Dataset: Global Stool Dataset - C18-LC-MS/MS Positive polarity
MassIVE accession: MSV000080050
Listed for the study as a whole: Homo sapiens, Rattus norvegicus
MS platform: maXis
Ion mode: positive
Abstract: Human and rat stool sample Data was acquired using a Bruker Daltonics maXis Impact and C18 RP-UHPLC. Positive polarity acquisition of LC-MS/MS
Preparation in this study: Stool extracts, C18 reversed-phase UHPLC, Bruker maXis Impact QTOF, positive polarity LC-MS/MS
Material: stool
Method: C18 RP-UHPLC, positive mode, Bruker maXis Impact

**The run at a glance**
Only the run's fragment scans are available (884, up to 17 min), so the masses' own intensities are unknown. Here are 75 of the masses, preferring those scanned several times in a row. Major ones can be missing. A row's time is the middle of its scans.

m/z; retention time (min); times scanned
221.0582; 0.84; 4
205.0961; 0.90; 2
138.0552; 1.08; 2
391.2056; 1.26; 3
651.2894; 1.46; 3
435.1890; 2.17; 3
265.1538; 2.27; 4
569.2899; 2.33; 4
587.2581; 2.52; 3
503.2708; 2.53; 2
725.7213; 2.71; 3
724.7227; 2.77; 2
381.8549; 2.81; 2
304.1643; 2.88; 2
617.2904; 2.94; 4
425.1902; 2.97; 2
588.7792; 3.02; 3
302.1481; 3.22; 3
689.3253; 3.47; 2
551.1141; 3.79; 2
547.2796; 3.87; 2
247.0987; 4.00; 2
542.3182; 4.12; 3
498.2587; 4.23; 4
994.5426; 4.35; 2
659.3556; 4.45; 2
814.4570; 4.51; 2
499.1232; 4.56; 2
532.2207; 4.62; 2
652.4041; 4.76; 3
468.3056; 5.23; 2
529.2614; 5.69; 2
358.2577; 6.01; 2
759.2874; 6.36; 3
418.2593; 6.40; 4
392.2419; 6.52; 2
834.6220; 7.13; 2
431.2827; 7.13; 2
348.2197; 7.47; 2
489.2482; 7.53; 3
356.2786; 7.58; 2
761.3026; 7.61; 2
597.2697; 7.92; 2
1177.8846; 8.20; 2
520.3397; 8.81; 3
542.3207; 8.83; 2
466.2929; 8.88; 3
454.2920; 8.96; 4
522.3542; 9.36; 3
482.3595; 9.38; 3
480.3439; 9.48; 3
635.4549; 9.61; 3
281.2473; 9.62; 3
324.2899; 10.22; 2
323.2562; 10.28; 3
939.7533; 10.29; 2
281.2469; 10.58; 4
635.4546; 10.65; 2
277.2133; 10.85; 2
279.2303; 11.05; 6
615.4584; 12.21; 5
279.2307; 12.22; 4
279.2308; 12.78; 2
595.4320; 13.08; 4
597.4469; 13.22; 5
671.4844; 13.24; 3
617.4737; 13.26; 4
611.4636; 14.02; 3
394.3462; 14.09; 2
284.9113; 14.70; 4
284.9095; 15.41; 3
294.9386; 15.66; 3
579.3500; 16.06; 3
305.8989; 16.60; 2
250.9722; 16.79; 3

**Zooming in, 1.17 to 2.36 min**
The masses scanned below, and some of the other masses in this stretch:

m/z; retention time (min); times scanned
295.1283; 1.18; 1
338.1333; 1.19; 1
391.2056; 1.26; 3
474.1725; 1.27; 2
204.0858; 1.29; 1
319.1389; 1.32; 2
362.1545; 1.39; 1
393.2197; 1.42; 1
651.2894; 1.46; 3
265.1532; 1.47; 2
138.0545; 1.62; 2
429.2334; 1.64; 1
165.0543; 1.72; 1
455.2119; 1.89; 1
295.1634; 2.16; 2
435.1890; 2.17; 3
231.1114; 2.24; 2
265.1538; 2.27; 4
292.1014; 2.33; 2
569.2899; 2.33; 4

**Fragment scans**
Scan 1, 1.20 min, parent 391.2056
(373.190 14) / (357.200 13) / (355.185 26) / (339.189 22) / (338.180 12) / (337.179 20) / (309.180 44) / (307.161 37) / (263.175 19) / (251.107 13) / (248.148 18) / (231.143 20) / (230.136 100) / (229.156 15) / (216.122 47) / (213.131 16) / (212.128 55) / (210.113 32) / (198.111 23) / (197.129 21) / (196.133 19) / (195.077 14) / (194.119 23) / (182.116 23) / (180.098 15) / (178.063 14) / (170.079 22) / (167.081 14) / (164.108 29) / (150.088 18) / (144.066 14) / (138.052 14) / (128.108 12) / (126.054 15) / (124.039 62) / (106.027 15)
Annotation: Likely formula C17H30N2O8 ([M+H]+, ion C17H31N2O8+). Estimated probability 0.90. Class: Carboxylic acids and derivatives.
Possible structures for C17H30N2O8 [M+H]+ (probability): CC(C)CC(NCC(=O)C(O)C(O)C(O)CO)C(=O)N1CCCC1C(=O)O (in silico): 0.12 | CCC(C)C(NCC(=O)C(O)C(O)C(O)CO)C(=O)N1CCCC1C(=O)O (in silico): 0.04 | something else: 0.84
Assigned peaks: m/z 355.185 C17H27N2O6+ (loss of 2 H2O) | m/z 338.180 C14H28NO8+ (loss of C3H3N) | m/z 309.180 C16H25N2O4+ | m/z 263.175 C15H23N2O2+ | m/z 248.148 C11H22NO5+ (loss of C6H9NO3) | m/z 230.136 C11H20NO4+ (loss of C6H11NO4) | m/z 216.122 C10H18NO4+ (loss of C7H13NO4) | m/z 212.128 C11H18NO3+ (loss of C6H13NO5) | m/z 210.113 C11H16NO3+ (loss of C6H15NO5) | m/z 198.111 C10H16NO3+ (loss of C7H15NO5) | m/z 197.129 C10H17N2O2+ (loss of C7H14O6) | m/z 196.133 C11H18NO2+ (loss of C6H13NO6) | m/z 195.077 C9H11N2O3+ | m/z 194.119 C11H16NO2+ (loss of C6H15NO6) | m/z 182.116 C10H16NO2+ | m/z 178.063 C13H8N+ | m/z 170.079 C8H12NO3+ | m/z 167.081 C8H11N2O2+ | m/z 144.066 C6H10NO3+ | m/z 128.108 C7H14NO+ | m/z 126.054 C6H8NO2+ | m/z 124.039 C6H6NO2+ | m/z 106.027 C6H4NO+

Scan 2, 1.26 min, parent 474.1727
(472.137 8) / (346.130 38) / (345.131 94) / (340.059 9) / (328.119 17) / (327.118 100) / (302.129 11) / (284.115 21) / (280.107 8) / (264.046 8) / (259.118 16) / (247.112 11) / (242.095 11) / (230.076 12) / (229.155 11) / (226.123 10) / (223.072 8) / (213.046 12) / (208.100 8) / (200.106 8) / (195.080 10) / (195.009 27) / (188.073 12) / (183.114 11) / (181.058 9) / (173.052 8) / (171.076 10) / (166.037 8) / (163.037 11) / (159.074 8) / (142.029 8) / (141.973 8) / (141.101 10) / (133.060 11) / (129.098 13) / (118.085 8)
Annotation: [M+H]+ of C20H23N7O7; a weak lead is Folinic acid, Nc1nc(=O)c2c([nH]1)NCC(CNc1ccc(C(=O)NC(CCC(=O)O)C(=O)O)cc1)N2C=O or something close to it. Estimated probability 0.58.
Possible structures for C20H23N7O7 [M+H]+ (probability): Folinic acid, Nc1nc(=O)c2c([nH]1)NCC(CNc1ccc(C(=O)NC(CCC(=O)O)C(=O)O)cc1)N2C=O: 0.38 | 10-Formyltetrahydrofolate, Nc1nc2c(c(=O)[nH]1)NC(CN(C=O)c1ccc(C(=O)NC(CCC(=O)O)C(=O)O)cc1)CN2: 0.11 | CN1C(=O)c2nc(N)nc(=O)n2CC1CNc1ccc(C(=O)NC(CCC(=O)O)C(=O)O)cc1: 0.03 | something else: 0.48
Assigned peaks: m/z 340.059 C10H10N7O7+ (loss of C10H14) | m/z 280.107 C16H14N3O2+ (loss of C4H10N4O5) | m/z 200.106 C13H14NO+ | m/z 195.080 C14H11O+ | m/z 183.114 C9H15N2O2+ | m/z 171.076 C7H11N2O3+ | m/z 141.101 C7H13N2O+ | m/z 133.060 C4H9N2O3+ | m/z 118.085 C5H12NO2+

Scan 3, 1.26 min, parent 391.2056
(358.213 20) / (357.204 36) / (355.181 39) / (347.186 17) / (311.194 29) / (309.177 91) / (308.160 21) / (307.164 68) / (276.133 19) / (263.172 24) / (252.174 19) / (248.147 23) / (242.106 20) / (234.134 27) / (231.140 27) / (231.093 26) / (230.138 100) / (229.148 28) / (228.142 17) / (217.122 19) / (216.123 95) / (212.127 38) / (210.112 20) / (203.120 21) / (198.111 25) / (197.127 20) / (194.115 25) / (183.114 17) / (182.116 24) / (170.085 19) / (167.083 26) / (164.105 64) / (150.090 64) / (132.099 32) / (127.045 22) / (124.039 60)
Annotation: Likely formula C17H30N2O8 ([M+H]+, ion C17H31N2O8+). A better scan would help confirm this. Estimated probability 0.89.
Possible structures for C17H30N2O8 [M+H]+ (probability): CC(C)CC(NCC(=O)C(O)C(O)C(O)CO)C(=O)N1CCCC1C(=O)O (in silico): 0.10 | CCC(C)C(NCC(=O)C(O)C(O)C(O)CO)C(=O)N1CCCC1C(=O)O (in silico): 0.03 | something else: 0.87
Assigned peaks: m/z 355.181 C17H27N2O6+ (loss of 2 H2O) | m/z 311.194 C16H27N2O4+ (loss of CH4O4) | m/z 307.164 C16H23N2O4+ | m/z 263.172 C15H23N2O2+ | m/z 248.147 C11H22NO5+ (loss of C6H9NO3) | m/z 234.134 C10H20NO5+ (loss of C7H11NO3) | m/z 230.138 C11H20NO4+ (loss of C6H11NO4) | m/z 217.122 C14H17O2+ | m/z 216.123 C10H18NO4+ (loss of C7H13NO4) | m/z 212.127 C11H18NO3+ (loss of C6H13NO5) | m/z 210.112 C11H16NO3+ (loss of C6H15NO5) | m/z 198.111 C10H16NO3+ (loss of C7H15NO5) | m/z 197.127 C10H17N2O2+ (loss of C7H14O6) | m/z 194.115 C11H16NO2+ (loss of C6H15NO6) | m/z 182.116 C10H16NO2+ | m/z 167.083 C8H11N2O2+ | m/z 164.105 C10H14NO+ | m/z 150.090 C9H12NO+ | m/z 124.039 C6H6NO2+

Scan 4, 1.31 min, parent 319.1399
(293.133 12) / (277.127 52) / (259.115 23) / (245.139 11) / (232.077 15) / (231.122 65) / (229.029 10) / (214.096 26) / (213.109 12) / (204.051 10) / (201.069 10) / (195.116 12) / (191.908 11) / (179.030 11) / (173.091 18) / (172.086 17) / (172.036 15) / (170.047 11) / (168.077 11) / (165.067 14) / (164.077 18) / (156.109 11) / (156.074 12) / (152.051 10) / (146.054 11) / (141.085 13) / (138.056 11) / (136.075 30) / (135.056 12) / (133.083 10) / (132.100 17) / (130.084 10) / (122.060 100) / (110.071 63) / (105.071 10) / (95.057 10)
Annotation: Mass differences fit C2H2O to 277.127, C2H2O3 to 245.139. Ranked ion formulas (unconfirmed): C15H19N4O4+ 0.26.

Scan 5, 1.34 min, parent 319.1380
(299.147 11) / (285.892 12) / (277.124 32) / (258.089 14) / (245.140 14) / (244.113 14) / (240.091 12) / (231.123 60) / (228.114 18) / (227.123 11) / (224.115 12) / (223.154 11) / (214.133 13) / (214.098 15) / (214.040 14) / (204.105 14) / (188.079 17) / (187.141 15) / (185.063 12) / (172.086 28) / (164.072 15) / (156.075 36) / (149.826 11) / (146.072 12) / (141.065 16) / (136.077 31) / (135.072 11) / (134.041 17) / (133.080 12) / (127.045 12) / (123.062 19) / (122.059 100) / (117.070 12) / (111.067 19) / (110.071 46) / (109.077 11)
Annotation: Mass differences fit C2H2O to 277.124. Low-mass fragments fit 109.077 C6H9N2+.

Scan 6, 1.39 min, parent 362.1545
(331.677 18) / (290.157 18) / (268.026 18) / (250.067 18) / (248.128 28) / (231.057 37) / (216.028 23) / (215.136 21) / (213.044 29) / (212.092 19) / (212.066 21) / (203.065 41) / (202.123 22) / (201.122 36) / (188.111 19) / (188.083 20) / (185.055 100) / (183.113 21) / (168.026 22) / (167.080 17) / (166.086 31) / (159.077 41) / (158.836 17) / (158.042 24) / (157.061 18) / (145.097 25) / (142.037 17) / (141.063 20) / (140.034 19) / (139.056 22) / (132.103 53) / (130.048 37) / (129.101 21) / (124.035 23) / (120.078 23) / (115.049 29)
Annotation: Best ion formula, uncertain: C14H24N3O8+. A better scan would help confirm this. Estimated probability 0.67.
Possible structures for C14H23N3O8 [M+H]+ (probability): Asp-Asp-Leu, CC(C)CC(NC(=O)C(CC(=O)O)NC(=O)C(N)CC(=O)O)C(=O)O: 0.13 | Asp-Asp-Ile, CCC(C)C(NC(=O)C(CC(=O)O)NC(=O)C(N)CC(=O)O)C(=O)O: 0.12 | something else: 0.75
Assigned peaks: m/z 290.157 C13H24NO6+ (loss of CN2O2) | m/z 216.028 C11H6NO4+ | m/z 215.136 C10H19N2O3+ (loss of C4H5NO5) | m/z 212.092 C10H14NO4+ (loss of C4H10N2O4) | m/z 212.066 C8H10N3O4+ (loss of C6H14O4) | m/z 203.065 C7H11N2O5+ (loss of C7H13NO3) | m/z 202.123 C13H16NO+ | m/z 201.122 C9H17N2O3+ (loss of C5H7NO5) | m/z 185.055 C7H9N2O4+ (loss of C7H15NO4) | m/z 183.113 C9H15N2O2+ (loss of C5H9NO6) | m/z 167.080 C8H11N2O2+ (loss of C6H13NO6) | m/z 166.086 C9H12NO2+ (loss of C5H12N2O6) | m/z 159.077 C6H11N2O3+ | m/z 157.061 C6H9N2O3+ | m/z 145.097 C6H13N2O2+ | m/z 140.034 C6H6NO3+ | m/z 132.103 C6H14NO2+ | m/z 130.048 C5H8NO3+ | m/z 129.101 C6H13N2O+ | m/z 115.049 C4H7N2O2+

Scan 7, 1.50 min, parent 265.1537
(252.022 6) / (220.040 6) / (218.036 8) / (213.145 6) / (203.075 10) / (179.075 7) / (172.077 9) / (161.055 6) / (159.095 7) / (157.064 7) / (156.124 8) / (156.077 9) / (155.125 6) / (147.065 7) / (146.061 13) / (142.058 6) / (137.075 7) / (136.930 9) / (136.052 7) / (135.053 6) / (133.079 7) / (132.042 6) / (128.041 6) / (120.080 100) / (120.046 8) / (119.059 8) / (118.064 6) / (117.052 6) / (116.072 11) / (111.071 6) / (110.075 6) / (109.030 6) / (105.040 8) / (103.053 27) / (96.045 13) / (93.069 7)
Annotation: Likely formula C14H20N2O3 ([M+H]+, ion C14H21N2O3+). Estimated probability 0.80.
Assigned peaks: m/z 172.077 C11H10NO+ | m/z 157.064 C11H9O+ | m/z 146.061 C9H8NO+ (loss of C5H13NO2) | m/z 135.053 C7H7N2O+ (loss of C7H14O2) | m/z 120.080 C8H10N+ (loss of C6H11NO3) | m/z 119.059 C7H7N2+ (loss of C7H14O3) | m/z 118.064 C8H8N+ (loss of C6H13NO3) | m/z 109.030 C6H5O2+ (loss of C8H16N2O) | m/z 103.053 C8H7+ (loss of C6H14N2O3) | m/z 96.045 C5H6NO+ (loss of C9H15NO2) | m/z 93.069 C7H9+ (loss of C7H12N2O3)

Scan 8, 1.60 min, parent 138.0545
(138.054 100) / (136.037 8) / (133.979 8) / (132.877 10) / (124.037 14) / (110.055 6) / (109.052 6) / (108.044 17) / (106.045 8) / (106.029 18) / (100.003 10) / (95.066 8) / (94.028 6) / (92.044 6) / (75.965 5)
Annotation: The ion is C7H8NO2+.

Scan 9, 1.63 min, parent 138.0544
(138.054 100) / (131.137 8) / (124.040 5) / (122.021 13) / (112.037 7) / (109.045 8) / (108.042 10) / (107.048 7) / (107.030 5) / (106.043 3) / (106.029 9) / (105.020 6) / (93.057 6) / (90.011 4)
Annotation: Best ion formula, uncertain: C7H8NO2+.

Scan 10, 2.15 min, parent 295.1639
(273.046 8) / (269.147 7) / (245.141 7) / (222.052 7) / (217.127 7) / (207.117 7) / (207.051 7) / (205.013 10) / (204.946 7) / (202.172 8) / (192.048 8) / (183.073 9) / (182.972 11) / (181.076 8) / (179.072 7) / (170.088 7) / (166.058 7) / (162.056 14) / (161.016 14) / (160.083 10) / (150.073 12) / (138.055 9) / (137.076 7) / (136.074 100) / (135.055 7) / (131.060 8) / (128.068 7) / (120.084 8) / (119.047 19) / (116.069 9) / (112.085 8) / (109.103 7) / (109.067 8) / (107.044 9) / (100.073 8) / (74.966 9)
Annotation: Likely formula C15H22N2O4 ([M+H]+, ion C15H23N2O4+). Estimated probability 0.80. Class: Carboxylic acids and derivatives.
Assigned peaks: m/z 269.147 C13H21N2O4+ (loss of C2H2) | m/z 181.076 C12H9N2+ | m/z 162.056 C9H8NO2+ (loss of C6H15NO2) | m/z 138.055 C7H8NO2+ (loss of C8H15NO2) | m/z 136.074 C8H10NO+ (loss of C7H13NO3) | m/z 135.055 C7H7N2O+ (loss of C8H16O3) | m/z 131.060 C8H7N2+ (loss of C7H16O4) | m/z 128.068 C6H10NO2+ (loss of C9H13NO2) | m/z 119.047 C8H7O+ (loss of C7H16N2O3) | m/z 116.069 C5H10NO2+ (loss of C10H13NO2) | m/z 107.044 C2H7N2O3+ (loss of C13H16O)

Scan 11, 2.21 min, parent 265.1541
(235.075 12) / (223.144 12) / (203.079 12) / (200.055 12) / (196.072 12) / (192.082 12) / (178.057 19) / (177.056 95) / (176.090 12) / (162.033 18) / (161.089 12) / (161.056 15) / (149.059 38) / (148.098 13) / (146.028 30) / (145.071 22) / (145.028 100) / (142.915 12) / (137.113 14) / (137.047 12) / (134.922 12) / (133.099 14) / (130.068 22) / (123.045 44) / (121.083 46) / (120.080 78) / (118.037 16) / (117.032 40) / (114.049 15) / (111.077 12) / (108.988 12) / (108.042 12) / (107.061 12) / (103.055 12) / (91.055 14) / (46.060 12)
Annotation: Best ion formula, uncertain: C14H21N2O3+. Estimated probability 0.56.
Possible structures for C14H20N2O3 [M+H]+ (probability): Feruloylputrescine, COc1cc(C=CC(=O)NCCCCN)ccc1O: 0.37 | COc1ccc(C=CC(=O)NCCCCN)cc1O: 0.06 | something else: 0.57
Assigned peaks: m/z 223.144 C12H19N2O2+ (loss of C2H2O) | m/z 203.079 C11H11N2O2+ | m/z 177.056 C10H9O3+ (loss of C4H12N2) | m/z 149.059 C9H9O2+ (loss of C5H12N2O) | m/z 145.028 C9H5O2+ | m/z 133.099 C10H13+ (loss of C4H8N2O3) | m/z 123.045 C7H7O2+ (loss of C7H14N2O) | m/z 120.080 C8H10N+ (loss of C6H11NO3) | m/z 117.032 C8H5O+ (loss of C6H16N2O2) | m/z 107.061 C6H7N2+ (loss of C8H14O3) | m/z 103.055 C8H7+ (loss of C6H14N2O3) | m/z 91.055 C7H7+ (loss of C7H14N2O3)

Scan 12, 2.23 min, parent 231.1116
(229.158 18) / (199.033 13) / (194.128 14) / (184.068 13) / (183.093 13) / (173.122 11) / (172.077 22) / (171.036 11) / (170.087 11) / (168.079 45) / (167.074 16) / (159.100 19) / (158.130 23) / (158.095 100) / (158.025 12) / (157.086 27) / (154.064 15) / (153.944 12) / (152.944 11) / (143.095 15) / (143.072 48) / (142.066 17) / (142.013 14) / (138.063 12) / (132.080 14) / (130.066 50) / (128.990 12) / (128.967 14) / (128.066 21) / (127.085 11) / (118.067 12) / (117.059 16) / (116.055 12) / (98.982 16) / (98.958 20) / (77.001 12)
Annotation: The ion is C13H15N2O2+.

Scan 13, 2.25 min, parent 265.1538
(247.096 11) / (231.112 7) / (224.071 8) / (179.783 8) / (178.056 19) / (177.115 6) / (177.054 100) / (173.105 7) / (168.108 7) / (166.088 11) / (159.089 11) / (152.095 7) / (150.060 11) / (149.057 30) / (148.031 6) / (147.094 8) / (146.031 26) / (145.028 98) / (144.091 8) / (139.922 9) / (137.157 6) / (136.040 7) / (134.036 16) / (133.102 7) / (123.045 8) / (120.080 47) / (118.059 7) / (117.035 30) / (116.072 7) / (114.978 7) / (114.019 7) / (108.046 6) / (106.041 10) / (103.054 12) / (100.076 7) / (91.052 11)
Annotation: Likely formula C14H20N2O3 ([M+H]+, ion C14H21N2O3+). Estimated probability 0.88.
Possible structures for C14H20N2O3 [M+H]+ (probability): Feruloylputrescine, COc1cc(C=CC(=O)NCCCCN)ccc1O: 0.47 | COc1ccc(C=CC(=O)NCCCCN)cc1O: 0.16 | something else: 0.37
Assigned peaks: m/z 231.112 C13H15N2O2+ | m/z 177.054 C10H9O3+ (loss of C4H12N2) | m/z 173.105 C11H13N2+ (loss of C3H8O3) | m/z 145.028 C9H5O2+ | m/z 136.040 C7H6NO2+ (loss of C7H15NO) | m/z 133.102 C10H13+ (loss of C4H8N2O3) | m/z 123.045 C7H7O2+ (loss of C7H14N2O) | m/z 120.080 C8H10N+ (loss of C6H11NO3) | m/z 116.072 C5H10NO2+ (loss of C9H11NO) | m/z 114.019 C4H4NO3+ (loss of C10H17N) | m/z 103.054 C8H7+ (loss of C6H14N2O3) | m/z 100.076 C5H10NO+ (loss of C9H11NO2) | m/z 91.052 C7H7+ (loss of C7H14N2O3)

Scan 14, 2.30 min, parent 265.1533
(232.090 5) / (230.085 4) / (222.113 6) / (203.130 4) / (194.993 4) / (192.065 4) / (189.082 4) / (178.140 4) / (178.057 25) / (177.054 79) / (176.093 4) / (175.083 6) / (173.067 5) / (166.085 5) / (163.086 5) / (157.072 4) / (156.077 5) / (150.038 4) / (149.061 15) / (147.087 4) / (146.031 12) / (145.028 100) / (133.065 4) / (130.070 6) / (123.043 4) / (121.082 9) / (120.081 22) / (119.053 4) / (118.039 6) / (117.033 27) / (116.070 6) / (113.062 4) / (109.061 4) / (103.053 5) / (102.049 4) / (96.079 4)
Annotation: Likely Feruloylputrescine, COc1cc(C=CC(=O)NCCCCN)ccc1O (C14H20N2O3, [M+H]+). Estimated probability 0.89. Class: Cinnamic acids and derivatives.
Possible structures for C14H20N2O3 [M+H]+ (probability): Feruloylputrescine, COc1cc(C=CC(=O)NCCCCN)ccc1O: 0.89 | something else: 0.11
Assigned peaks: m/z 222.113 C12H16NO3+ (loss of C2H5N) | m/z 177.054 C10H9O3+ feruloyl acylium | m/z 166.085 C9H12NO2+ (loss of C5H9NO) | m/z 163.086 C9H11N2O+ (loss of C5H10O2) | m/z 149.061 C9H9O2+ (piece *C=Cc1ccc(O)c(OC)c1) | m/z 145.028 C9H5O2+ | m/z 133.065 C9H9O+ (loss of C5H12N2O2) | m/z 120.081 C8H10N+ (loss of C6H11NO3) | m/z 117.033 C8H5O+ (loss of C6H16N2O2) | m/z 116.070 C5H10NO2+ (loss of C9H11NO) | m/z 103.053 C8H7+ (loss of C6H14N2O3)

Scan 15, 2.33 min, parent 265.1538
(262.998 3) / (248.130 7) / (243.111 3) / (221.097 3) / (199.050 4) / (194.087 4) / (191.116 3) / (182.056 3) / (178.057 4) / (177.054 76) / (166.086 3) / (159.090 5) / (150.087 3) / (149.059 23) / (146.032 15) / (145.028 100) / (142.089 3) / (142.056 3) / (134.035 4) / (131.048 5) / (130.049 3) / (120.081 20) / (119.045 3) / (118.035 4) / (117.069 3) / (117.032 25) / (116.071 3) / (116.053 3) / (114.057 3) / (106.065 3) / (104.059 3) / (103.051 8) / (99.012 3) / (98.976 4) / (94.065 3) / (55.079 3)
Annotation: C14H20N2O3, [M+H]+: Feruloylputrescine or an isomer (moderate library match). COc1cc(C=CC(=O)NCCCCN)ccc1O.
Assigned peaks: m/z 248.130 C14H18NO3+ (loss of NH3) | m/z 177.054 C10H9O3+ (loss of C4H12N2) | m/z 149.059 C9H9O2+ (loss of C5H12N2O) | m/z 145.028 C9H5O2+ | m/z 117.032 C8H5O+ (loss of C6H16N2O2) | m/z 103.051 C3H7N2O2+ (loss of C11H14O)

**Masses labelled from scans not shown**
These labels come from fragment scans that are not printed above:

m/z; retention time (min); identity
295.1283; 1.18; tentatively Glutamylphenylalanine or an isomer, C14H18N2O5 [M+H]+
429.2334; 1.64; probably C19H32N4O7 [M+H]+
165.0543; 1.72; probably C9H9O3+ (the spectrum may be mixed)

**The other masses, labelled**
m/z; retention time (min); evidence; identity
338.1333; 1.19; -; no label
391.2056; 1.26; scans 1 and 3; probably C17H30N2O8 [M+H]+
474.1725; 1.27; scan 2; tentatively Folinic acid or an isomer, C20H23N7O7 [M+H]+
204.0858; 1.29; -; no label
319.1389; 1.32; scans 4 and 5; no label
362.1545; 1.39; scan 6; tentatively C14H24N3O8+
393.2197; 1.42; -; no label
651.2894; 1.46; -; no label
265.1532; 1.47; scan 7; probably C14H20N2O3 [M+H]+
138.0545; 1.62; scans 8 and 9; probably C7H8NO2+
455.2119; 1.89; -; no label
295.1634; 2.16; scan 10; probably C15H22N2O4 [M+H]+
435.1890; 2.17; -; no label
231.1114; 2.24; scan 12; probably C13H15N2O2+
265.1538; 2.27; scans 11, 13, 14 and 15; likely Feruloylputrescine, C14H20N2O3 [M+H]+
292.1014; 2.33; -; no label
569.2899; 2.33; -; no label